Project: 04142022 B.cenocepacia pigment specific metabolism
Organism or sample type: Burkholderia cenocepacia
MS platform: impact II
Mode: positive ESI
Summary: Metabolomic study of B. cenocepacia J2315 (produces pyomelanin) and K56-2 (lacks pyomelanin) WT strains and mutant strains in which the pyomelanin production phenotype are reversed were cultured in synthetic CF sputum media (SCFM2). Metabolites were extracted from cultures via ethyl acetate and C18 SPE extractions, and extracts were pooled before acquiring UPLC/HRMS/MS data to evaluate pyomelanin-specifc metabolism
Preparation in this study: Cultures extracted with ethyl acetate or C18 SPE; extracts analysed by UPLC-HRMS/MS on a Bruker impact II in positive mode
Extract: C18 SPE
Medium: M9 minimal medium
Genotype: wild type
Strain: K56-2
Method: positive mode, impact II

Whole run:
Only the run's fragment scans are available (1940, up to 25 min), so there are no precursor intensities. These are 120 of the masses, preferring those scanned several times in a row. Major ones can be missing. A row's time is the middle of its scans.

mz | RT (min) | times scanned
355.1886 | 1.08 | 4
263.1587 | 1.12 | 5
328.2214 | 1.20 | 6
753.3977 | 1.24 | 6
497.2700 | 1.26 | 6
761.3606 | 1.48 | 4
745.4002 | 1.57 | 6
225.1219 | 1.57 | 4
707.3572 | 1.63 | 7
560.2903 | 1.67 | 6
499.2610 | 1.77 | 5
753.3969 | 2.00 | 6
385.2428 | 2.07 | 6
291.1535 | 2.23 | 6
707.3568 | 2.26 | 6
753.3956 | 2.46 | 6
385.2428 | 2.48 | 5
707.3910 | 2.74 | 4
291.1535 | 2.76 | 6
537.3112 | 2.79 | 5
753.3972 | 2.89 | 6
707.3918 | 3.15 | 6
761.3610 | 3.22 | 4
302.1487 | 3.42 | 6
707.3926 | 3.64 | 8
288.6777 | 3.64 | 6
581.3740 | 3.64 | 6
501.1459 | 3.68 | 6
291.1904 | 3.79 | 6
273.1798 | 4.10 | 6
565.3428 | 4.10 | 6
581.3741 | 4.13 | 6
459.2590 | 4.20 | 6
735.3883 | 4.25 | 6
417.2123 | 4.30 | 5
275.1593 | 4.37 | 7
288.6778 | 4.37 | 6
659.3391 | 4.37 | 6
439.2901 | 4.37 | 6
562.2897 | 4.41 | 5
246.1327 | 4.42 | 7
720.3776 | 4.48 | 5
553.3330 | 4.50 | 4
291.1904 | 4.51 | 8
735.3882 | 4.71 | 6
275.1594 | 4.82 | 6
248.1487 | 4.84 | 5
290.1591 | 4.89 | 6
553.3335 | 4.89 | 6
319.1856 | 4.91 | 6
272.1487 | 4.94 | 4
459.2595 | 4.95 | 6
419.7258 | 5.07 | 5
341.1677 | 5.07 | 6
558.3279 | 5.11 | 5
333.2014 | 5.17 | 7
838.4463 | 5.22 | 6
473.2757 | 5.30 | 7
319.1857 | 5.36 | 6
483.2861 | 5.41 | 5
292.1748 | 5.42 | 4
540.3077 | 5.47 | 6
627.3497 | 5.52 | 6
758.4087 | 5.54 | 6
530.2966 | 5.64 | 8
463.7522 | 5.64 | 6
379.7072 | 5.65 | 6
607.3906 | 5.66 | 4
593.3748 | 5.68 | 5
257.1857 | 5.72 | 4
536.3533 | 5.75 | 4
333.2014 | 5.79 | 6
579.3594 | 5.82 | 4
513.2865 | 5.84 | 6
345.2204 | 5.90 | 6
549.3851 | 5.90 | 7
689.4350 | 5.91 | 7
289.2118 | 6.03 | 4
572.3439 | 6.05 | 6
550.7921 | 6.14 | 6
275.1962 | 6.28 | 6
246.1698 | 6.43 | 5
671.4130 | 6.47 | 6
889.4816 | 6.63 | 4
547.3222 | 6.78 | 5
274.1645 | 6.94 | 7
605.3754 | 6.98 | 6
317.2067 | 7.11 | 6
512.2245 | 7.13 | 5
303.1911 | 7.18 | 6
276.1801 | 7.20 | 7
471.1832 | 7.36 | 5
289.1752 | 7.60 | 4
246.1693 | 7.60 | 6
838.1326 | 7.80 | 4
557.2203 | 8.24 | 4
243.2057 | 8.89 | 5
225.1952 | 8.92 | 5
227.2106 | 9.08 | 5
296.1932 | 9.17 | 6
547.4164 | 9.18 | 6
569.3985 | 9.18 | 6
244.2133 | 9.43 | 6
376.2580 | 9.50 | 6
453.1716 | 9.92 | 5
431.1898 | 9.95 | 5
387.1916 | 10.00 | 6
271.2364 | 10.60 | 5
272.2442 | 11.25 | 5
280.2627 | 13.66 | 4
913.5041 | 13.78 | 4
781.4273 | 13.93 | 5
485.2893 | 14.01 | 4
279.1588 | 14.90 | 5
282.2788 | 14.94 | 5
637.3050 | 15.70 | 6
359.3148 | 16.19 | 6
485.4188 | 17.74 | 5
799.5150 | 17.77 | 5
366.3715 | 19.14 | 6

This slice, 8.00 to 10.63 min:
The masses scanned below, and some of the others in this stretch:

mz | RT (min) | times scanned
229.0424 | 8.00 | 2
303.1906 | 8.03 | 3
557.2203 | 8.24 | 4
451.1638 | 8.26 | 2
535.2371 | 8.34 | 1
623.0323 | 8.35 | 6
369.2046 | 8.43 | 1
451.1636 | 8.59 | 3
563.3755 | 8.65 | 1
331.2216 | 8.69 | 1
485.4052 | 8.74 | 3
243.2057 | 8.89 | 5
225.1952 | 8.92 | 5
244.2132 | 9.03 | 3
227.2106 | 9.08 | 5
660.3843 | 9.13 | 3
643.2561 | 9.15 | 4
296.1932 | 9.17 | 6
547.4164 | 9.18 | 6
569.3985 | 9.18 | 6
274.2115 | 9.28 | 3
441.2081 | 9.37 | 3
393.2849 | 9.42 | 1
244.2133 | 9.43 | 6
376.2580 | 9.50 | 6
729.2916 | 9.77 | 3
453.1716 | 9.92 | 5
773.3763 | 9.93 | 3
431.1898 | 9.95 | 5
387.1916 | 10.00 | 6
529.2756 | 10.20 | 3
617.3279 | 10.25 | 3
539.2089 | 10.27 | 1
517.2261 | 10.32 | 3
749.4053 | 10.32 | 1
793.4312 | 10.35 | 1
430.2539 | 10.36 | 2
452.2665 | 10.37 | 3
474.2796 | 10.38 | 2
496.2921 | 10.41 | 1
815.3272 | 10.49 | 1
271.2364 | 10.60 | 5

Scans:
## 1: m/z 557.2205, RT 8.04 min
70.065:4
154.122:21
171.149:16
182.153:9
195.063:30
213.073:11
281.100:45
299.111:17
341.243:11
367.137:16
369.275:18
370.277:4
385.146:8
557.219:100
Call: Likely CC(O)CC(=O)OC(C)CC(=O)OC(C)CC(=O)OC(C)CC(=O)OC(C)CC(=O)OC(C)CC(=O)O (C24H38O13, [M+Na]+). Likely class: Carboxylic acids and derivatives.
Possible structures for C24H38O13 [M+Na]+ (probability): CC(O)CC(=O)OC(C)CC(=O)OC(C)CC(=O)OC(C)CC(=O)OC(C)CC(=O)OC(C)CC(=O)O (74%) | other (26%)
Assigned peaks: 195.063 C8H12NaO4+ | 213.073 C8H14NaO5+ | 281.100 C12H18NaO6+ | 385.146 C16H26NaO9+ | 557.219 C24H38NaO13+ (precursor)

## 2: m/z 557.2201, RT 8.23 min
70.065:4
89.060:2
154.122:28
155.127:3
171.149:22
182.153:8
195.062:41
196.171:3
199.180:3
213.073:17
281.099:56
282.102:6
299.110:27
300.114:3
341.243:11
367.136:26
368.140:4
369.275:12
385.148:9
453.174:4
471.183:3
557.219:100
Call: Likely CC(O)CC(=O)OC(C)CC(=O)OC(C)CC(=O)OC(C)CC(=O)OC(C)CC(=O)OC(C)CC(=O)O (C24H38O13, [M+Na]+). Likely class: Carboxylic acids and derivatives.
Possible structures for C24H38O13 [M+Na]+ (probability): CC(O)CC(=O)OC(C)CC(=O)OC(C)CC(=O)OC(C)CC(=O)OC(C)CC(=O)OC(C)CC(=O)O (76%) | other (24%)
Assigned peaks: 89.060 C4H9O2+ | 195.062 C8H12NaO4+ | 213.073 C8H14NaO5+ | 281.099 C12H18NaO6+ | 299.110 C12H20NaO7+ | 367.136 C16H24NaO8+ | 557.219 C24H38NaO13+ (precursor)

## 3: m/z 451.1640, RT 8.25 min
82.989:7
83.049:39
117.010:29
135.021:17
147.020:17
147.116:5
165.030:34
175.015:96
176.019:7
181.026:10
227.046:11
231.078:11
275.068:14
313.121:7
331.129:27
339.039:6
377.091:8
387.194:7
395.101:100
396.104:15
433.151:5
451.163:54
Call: Ion formula probably C19H33O8P2+.
Assigned peaks: 82.989 H4O3P+ | 83.049 C5H7O+ | 135.021 C4H8O3P+ | 147.020 C5H8O3P+ | 147.116 C11H15+ | 165.030 C5H10O4P+ | 175.015 C6H8O4P+ | 181.026 C5H10O5P+ | 227.046 C10H12O4P+ | 231.078 C10H16O4P+ | 313.121 C15H22O5P+ | 339.039 C11H17O8P2+ | 377.091 C15H23O7P2+ | 395.101 C15H25O8P2+ | 433.151 C19H31O7P2+ | 451.163 C19H33O8P2+ (precursor)

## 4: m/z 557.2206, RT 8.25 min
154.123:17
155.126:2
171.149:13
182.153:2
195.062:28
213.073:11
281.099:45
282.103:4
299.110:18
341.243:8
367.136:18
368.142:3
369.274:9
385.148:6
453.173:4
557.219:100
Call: Likely CC(O)CC(=O)OC(C)CC(=O)OC(C)CC(=O)OC(C)CC(=O)OC(C)CC(=O)OC(C)CC(=O)O (C24H38O13, [M+Na]+).
Possible structures for C24H38O13 [M+Na]+ (probability): CC(O)CC(=O)OC(C)CC(=O)OC(C)CC(=O)OC(C)CC(=O)OC(C)CC(=O)OC(C)CC(=O)O (76%) | other (24%)
Assigned peaks: 195.062 C8H12NaO4+ | 213.073 C8H14NaO5+ | 281.099 C12H18NaO6+ | 299.110 C12H20NaO7+ | 557.219 C24H38NaO13+ (precursor)

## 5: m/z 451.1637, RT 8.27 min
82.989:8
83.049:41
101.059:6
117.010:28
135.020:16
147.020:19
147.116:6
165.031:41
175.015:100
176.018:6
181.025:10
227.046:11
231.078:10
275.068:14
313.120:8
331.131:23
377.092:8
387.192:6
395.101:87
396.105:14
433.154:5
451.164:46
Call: Ion formula probably C19H33O8P2+.
Assigned peaks: 82.989 H4O3P+ | 83.049 C5H7O+ | 101.059 C5H9O2+ | 135.020 C4H8O3P+ | 147.020 C5H8O3P+ | 147.116 C11H15+ | 165.031 C5H10O4P+ | 175.015 C6H8O4P+ | 181.025 C5H10O5P+ | 227.046 C10H12O4P+ | 231.078 C10H16O4P+ | 313.120 C15H22O5P+ | 377.092 C15H23O7P2+ | 395.101 C15H25O8P2+ | 433.154 C19H31O7P2+ | 451.164 C19H33O8P2+ (precursor)

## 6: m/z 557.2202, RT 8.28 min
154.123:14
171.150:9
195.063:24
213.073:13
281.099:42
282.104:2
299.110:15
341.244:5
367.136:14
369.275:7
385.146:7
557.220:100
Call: Likely CC(O)CC(=O)OC(C)CC(=O)OC(C)CC(=O)OC(C)CC(=O)OC(C)CC(=O)OC(C)CC(=O)O (C24H38O13, [M+Na]+).
Possible structures for C24H38O13 [M+Na]+ (probability): CC(O)CC(=O)OC(C)CC(=O)OC(C)CC(=O)OC(C)CC(=O)OC(C)CC(=O)OC(C)CC(=O)O (76%) | other (24%)
Assigned peaks: 195.063 C8H12NaO4+ | 213.073 C8H14NaO5+ | 281.099 C12H18NaO6+ | 299.110 C12H20NaO7+ | 367.136 C16H24NaO8+ | 385.146 C16H26NaO9+ | 557.220 C24H38NaO13+ (precursor)

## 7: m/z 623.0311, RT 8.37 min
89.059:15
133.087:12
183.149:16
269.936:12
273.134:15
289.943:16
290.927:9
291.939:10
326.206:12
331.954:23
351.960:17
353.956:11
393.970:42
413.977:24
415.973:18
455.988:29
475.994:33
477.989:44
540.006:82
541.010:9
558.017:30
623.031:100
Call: By mass alone: 133.087 C6H13O3+, 89.059 C4H9O2+. Often a marker: 89.059 (polyethylene glycol unit); isomers are possible. Formula: undetermined. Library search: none.

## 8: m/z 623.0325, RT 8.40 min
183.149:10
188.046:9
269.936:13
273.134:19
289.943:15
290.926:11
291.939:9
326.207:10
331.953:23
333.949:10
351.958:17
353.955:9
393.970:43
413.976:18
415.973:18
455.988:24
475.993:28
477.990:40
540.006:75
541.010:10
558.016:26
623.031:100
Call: Formula: undetermined. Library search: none.

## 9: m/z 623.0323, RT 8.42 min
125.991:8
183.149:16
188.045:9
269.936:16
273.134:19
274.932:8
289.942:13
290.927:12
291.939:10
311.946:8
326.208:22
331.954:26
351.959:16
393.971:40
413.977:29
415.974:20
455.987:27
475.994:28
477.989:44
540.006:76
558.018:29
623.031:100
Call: Formula: undetermined. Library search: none.

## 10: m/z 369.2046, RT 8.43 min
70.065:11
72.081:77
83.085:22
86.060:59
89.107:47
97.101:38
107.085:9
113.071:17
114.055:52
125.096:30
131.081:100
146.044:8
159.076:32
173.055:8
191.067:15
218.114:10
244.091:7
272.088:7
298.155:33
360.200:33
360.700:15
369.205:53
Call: By mass alone: 159.076 C6H11N2O3+, 131.081 C5H11N2O2+, 114.055 C5H8NO2+, 113.071 C5H9N2O+, 107.085 C8H11+, 97.101 C7H13+, 89.107 C4H13N2+, 86.060 C4H8NO+, 83.085 C6H11+, 72.081 C4H10N+, 70.065 C4H8N+. Formula: undetermined. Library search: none.

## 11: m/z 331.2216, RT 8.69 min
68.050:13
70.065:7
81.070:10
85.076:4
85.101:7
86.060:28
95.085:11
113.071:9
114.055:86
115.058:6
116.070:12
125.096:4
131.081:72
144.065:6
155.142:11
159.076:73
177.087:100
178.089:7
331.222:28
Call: Ion C16H31N2O5+, likely [M+H]+ of C16H30N2O5; structure open. Likely class: Carboxylic acids and derivatives.
Assigned peaks: 68.050 C4H6N+ | 70.065 C4H8N+ | 81.070 C6H9+ | 85.101 C6H13+ | 86.060 C4H8NO+ | 95.085 C7H11+ | 113.071 C5H9N2O+ | 114.055 C5H8NO2+ | 116.070 C5H10NO2+ | 125.096 C8H13O+ | 131.081 C5H11N2O2+ | 144.065 C6H10NO3+ | 155.142 C10H19O+ | 159.076 C6H11N2O3+ | 177.087 C6H13N2O4+ | 331.222 C16H31N2O5+ (precursor)

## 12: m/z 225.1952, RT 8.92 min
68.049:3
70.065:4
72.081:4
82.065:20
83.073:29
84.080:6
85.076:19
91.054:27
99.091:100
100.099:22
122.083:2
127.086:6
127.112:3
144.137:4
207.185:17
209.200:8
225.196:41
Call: Composition C13H25N2O+; not identified further.
Assigned peaks: 72.081 C4H10N+ | 82.065 C5H8N+ | 84.080 C5H10N+ | 85.076 C4H9N2+ | 91.054 C7H7+ | 99.091 C5H11N2+ | 127.086 C6H11N2O+ | 144.137 C8H18NO+ | 207.185 C13H23N2+ | 225.196 C13H25N2O+ (precursor)

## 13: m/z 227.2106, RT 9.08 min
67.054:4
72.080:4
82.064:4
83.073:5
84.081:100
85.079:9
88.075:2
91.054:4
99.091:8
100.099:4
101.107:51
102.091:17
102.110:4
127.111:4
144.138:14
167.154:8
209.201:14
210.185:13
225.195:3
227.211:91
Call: Composition C13H27N2O+; not identified further.
Assigned peaks: 72.080 C4H10N+ | 84.081 C5H10N+ | 91.054 C7H7+ | 99.091 C5H11N2+ | 101.107 C5H13N2+ | 102.091 C5H12NO+ | 144.138 C8H18NO+ | 167.154 C10H19N2+ | 209.201 C13H25N2+ | 210.185 C13H24NO+ | 227.211 C13H27N2O+ (precursor)

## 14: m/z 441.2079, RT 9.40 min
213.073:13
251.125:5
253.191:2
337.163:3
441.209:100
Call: Ion C20H34NaO9+, likely [M+Na]+ of C20H34O9; structure open.
Assigned peaks: 213.073 C8H14NaO5+ | 251.125 C12H20NaO4+ | 441.209 C20H34NaO9+ (precursor)

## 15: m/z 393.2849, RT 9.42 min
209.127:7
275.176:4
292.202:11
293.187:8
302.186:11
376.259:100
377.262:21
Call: [M+NH4]+ of C21H33N3O3; best candidate, uncertain: CC(C)(C)C(=O)Nc1cc(NC(=O)C(C)(C)C)cc(NC(=O)C(C)(C)C)c1.
Possible structures for C21H33N3O3 [M+NH4]+ (probability): CC(C)(C)C(=O)Nc1cc(NC(=O)C(C)(C)C)cc(NC(=O)C(C)(C)C)c1 (67%) | N-[3,5-bis(2-methylbutanoylamino)phenyl]-2-methylbutanamide, CCC(C)C(=O)Nc1cc(NC(=O)C(C)CC)cc(NC(=O)C(C)CC)c1 (5%) | other (28%)
Assigned peaks: 209.127 C11H17N2O2+ | 275.176 C16H23N2O2+ | 292.202 C16H26N3O2+ | 293.187 C16H25N2O3+ | 302.186 C19H26O3+• | 376.259 C21H34N3O3+

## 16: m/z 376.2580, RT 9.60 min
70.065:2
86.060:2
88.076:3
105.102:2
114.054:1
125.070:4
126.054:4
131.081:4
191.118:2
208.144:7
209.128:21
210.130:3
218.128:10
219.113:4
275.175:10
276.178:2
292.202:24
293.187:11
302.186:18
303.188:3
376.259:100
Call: Elutes with scan 15, and together they fit one molecule, C21H33N3O3, as [M+NH4]+ there and [M+H]+ here. Likely CC(C)(C)C(=O)Nc1cc(NC(=O)C(C)(C)C)cc(NC(=O)C(C)(C)C)c1 (C21H33N3O3, [M+H]+).
Possible structures for C21H33N3O3 [M+H]+ (probability): CC(C)(C)C(=O)Nc1cc(NC(=O)C(C)(C)C)cc(NC(=O)C(C)(C)C)c1 (70%) | other (30%)
Assigned peaks: 70.065 C4H8N+ | 86.060 C4H8NO+ | 88.076 C4H10NO+ | 105.102 C4H13N2O+ | 125.070 C6H9N2O+ | 126.054 C6H8NO2+ | 131.081 C5H11N2O2+ | 191.118 C11H15N2O+ | 208.144 C11H18N3O+ | 209.128 C11H17N2O2+ | 218.128 C12H16N3O+ | 219.113 C12H15N2O2+ | 275.175 C16H23N2O2+ (*c1cc(NC(=O)C(C)(C)C)cc(NC(=O)C(C)(C)C)c1) | 292.202 C16H26N3O2+ (*Nc1cc(NC(=O)C(C)(C)C)cc(NC(=O)C(C)(C)C)c1) | 293.187 C16H25N2O3+ | 302.186 C17H24N3O2+ | 376.259 C21H34N3O3+ (precursor)

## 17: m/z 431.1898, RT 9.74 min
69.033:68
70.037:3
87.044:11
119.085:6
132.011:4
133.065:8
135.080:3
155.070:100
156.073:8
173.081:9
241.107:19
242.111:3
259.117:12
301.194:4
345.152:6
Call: [M+H]+ of C20H30O10; best candidate, uncertain: CC1CC(=O)OC(C)CC(=O)OC(C)CC(=O)OC(C)CC(=O)OC(C)CC(=O)O1.
Possible structures for C20H30O10 [M+H]+ (probability): CC1CC(=O)OC(C)CC(=O)OC(C)CC(=O)OC(C)CC(=O)OC(C)CC(=O)O1 (56%) | other (44%)
Assigned peaks: 69.033 C4H5O+ | 87.044 C4H7O2+ | 119.085 C9H11+ | 133.065 C9H9O+ | 155.070 C8H11O3+ | 173.081 C8H13O4+ | 241.107 C12H17O5+ | 259.117 C12H19O6+ | 345.152 C16H25O8+

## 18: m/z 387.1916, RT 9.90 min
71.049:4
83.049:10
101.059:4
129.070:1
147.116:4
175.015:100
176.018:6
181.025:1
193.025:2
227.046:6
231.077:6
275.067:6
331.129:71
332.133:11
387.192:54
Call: Ion formula probably C21H27N2O5+.
Assigned peaks: 83.049 C5H7O+ | 101.059 C5H9O2+ | 147.116 C11H15+ | 227.046 C12H7N2O3+ | 231.077 C12H11N2O3+ | 275.067 C13H11N2O5+ | 331.129 C17H19N2O5+ | 387.192 C21H27N2O5+ (precursor)

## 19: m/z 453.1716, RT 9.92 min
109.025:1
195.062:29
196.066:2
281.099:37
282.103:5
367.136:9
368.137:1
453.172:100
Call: Comes out with scan 17, and together they fit one molecule, C20H30O10, as [M+H]+ there and [M+Na]+ here. [M+Na]+ of C20H30O10; best candidate, uncertain: CC1CC(=O)OC(C)CC(=O)OC(C)CC(=O)OC(C)CC(=O)OC(C)CC(=O)O1.
Possible structures for C20H30O10 [M+Na]+ (probability): CC1CC(=O)OC(C)CC(=O)OC(C)CC(=O)OC(C)CC(=O)OC(C)CC(=O)O1 (51%) | CCC1OC(=O)C(CC)OC(=O)C(CC)OC(=O)C(CC)OC(=O)C(CC)OC1=O (4%) | other (45%)
Assigned peaks: 195.062 C8H12NaO4+ | 281.099 C12H18NaO6+ | 367.136 C16H24NaO8+ | 453.172 C20H30NaO10+ (precursor)

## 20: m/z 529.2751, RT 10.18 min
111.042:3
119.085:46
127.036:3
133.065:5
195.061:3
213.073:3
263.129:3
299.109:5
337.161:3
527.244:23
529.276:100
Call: Ion formula probably C28H42NaO8+.
Assigned peaks: 111.042 C4H8NaO2+ | 119.085 C9H11+ | 127.036 C4H8NaO3+ | 133.065 C9H9O+ | 213.073 C8H14NaO5+ | 263.129 C15H19O4+ | 299.109 C12H20NaO7+ | 337.161 C16H26NaO6+ | 529.276 C28H42NaO8+ (precursor)

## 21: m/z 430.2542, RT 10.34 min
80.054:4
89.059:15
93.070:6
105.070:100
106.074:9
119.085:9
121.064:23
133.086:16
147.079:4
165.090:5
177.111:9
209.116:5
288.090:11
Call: By mass alone: 119.085 C9H11+, 105.070 C8H9+, 93.070 C7H9+, 89.059 C4H9O2+. Formula candidates: C20H36N3O7+, score 0.09. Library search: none.

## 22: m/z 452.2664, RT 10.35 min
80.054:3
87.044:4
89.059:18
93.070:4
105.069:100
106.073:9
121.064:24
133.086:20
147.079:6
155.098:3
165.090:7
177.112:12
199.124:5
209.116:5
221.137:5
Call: By mass alone: 105.069 C8H9+, 89.059 C4H9O2+. Often a marker: 89.059 (polyethylene glycol unit); isomers are possible. Formula: undetermined. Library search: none.

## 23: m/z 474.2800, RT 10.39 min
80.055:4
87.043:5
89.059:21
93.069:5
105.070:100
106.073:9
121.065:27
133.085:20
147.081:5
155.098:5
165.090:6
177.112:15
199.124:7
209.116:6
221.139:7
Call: By mass alone: 105.070 C8H9+, 89.059 C4H9O2+, 87.043 C4H7O2+. Often a marker: 89.059 (polyethylene glycol unit); isomers are possible. Formula candidates: C22H40N3O8+, score 0.16. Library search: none.

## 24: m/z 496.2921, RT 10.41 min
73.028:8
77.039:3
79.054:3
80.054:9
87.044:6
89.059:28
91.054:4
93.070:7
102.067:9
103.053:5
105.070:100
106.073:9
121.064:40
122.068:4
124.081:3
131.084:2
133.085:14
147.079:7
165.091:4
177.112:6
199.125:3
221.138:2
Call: By mass alone: 105.070 C8H9+, 93.070 C7H9+, 89.059 C4H9O2+, 87.044 C4H7O2+, 73.028 C3H5O2+. Often a marker: 89.059 (polyethylene glycol unit); isomers are possible. Formula: undetermined. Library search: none.

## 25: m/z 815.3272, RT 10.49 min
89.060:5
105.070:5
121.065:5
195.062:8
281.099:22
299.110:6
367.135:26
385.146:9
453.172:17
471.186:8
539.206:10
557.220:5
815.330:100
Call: Likely CC(O)CC(=O)OC(C)CC(=O)OC(C)CC(=O)OC(C)CC(=O)OC(C)CC(=O)OC(C)CC(=O)OC(C)CC(=O)OC(C)CC(=O)OC(C)CC(=O)O (C36H56O19, [M+Na]+).
Possible structures for C36H56O19 [M+Na]+ (probability): CC(O)CC(=O)OC(C)CC(=O)OC(C)CC(=O)OC(C)CC(=O)OC(C)CC(=O)OC(C)CC(=O)OC(C)CC(=O)OC(C)CC(=O)OC(C)CC(=O)O (78%) | other (22%)
Assigned peaks: 89.060 C4H9O2+ | 105.070 C8H9+ | 121.065 C8H9O+ | 195.062 C8H12NaO4+ | 281.099 C12H18NaO6+ | 299.110 C12H20NaO7+ | 367.135 C16H24NaO8+ | 453.172 C20H30NaO10+ | 815.330 C36H56NaO19+ (precursor)

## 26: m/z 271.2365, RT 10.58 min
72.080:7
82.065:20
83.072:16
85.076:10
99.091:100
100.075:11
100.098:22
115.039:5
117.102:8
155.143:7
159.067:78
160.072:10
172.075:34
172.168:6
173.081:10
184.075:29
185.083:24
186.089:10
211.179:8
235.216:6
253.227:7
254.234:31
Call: Ion formula probably C15H31N2O2+. A better scan would help confirm this.

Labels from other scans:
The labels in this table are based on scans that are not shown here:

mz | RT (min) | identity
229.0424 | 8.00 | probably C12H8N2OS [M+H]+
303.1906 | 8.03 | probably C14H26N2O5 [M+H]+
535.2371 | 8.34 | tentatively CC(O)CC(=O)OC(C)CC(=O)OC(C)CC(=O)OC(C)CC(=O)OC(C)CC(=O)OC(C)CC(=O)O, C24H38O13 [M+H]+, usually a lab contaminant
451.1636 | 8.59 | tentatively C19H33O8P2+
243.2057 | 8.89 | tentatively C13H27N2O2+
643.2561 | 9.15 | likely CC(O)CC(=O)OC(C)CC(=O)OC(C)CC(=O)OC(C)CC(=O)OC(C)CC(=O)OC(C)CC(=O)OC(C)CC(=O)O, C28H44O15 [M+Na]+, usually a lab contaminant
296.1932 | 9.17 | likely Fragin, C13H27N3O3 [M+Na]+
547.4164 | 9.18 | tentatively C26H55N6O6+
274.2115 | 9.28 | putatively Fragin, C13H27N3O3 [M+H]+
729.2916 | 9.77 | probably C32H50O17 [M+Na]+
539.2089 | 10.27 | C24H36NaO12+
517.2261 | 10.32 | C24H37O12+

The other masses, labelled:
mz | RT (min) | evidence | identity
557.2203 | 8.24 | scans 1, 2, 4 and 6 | likely CC(O)CC(=O)OC(C)CC(=O)OC(C)CC(=O)OC(C)CC(=O)OC(C)CC(=O)OC(C)CC(=O)O, C24H38O13 [M+Na]+, usually a lab contaminant
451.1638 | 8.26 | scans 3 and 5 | tentatively C19H33O8P2+
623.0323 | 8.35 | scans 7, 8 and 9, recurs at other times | unlabelled (perhaps background, or a peak's tail)
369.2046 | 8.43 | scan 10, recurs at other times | unlabelled (perhaps background, or a peak's tail)
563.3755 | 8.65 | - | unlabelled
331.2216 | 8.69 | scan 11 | probably C16H30N2O5 [M+H]+
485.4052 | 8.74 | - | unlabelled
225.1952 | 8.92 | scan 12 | C13H25N2O+
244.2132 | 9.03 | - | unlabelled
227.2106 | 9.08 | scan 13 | C13H27N2O+
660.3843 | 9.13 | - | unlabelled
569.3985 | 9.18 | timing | probably [2M+Na]+ of the molecule that gives 296.1932 (likely Fragin)
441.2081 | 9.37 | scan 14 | probably C20H34O9 [M+Na]+
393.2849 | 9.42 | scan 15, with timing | probably [M+NH4]+ of the molecule that gives 376.2580 (C21H33N3O3), usually a lab contaminant
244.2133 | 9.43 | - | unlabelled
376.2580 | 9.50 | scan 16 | likely CC(C)(C)C(=O)Nc1cc(NC(=O)C(C)(C)C)cc(NC(=O)C(C)(C)C)c1, C21H33N3O3 [M+H]+, usually a lab contaminant
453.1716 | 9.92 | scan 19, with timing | probably [M+Na]+ of the molecule that gives 431.1898 (C20H30O10), usually a lab contaminant
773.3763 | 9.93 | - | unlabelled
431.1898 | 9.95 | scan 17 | tentatively CC1CC(=O)OC(C)CC(=O)OC(C)CC(=O)OC(C)CC(=O)OC(C)CC(=O)O1, C20H30O10 [M+H]+, usually a lab contaminant
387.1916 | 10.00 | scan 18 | tentatively C21H27N2O5+
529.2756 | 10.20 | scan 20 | tentatively C28H42NaO8+
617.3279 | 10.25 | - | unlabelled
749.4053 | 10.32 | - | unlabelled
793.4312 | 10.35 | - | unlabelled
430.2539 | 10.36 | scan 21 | unlabelled
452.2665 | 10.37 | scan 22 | unlabelled
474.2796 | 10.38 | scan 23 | unlabelled
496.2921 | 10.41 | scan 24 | unlabelled
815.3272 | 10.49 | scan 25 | likely CC(O)CC(=O)OC(C)CC(=O)OC(C)CC(=O)OC(C)CC(=O)OC(C)CC(=O)OC(C)CC(=O)OC(C)CC(=O)OC(C)CC(=O)OC(C)CC(=O)O, C36H56O19 [M+Na]+, usually a lab contaminant
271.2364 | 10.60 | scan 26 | tentatively C15H31N2O2+

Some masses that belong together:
- At 9.17 min, 2 masses probably come from one molecule, likely Fragin (C13H27N3O3): 296.1932 [M+Na]+ and 569.3985 [2M+Na]+.
- At 9.50 min, 2 masses probably come from one molecule, likely CC(C)(C)C(=O)Nc1cc(NC(=O)C(C)(C)C)cc(NC(=O)C(C)(C)C)c1 (C21H33N3O3), usually a lab contaminant: 376.2580 [M+H]+ and 393.2849 [M+NH4]+.
- At 9.95 min, 2 masses probably come from one molecule, tentatively CC1CC(=O)OC(C)CC(=O)OC(C)CC(=O)OC(C)CC(=O)OC(C)CC(=O)O1 (C20H30O10), usually a lab contaminant: 431.1898 [M+H]+ and 453.1716 [M+Na]+.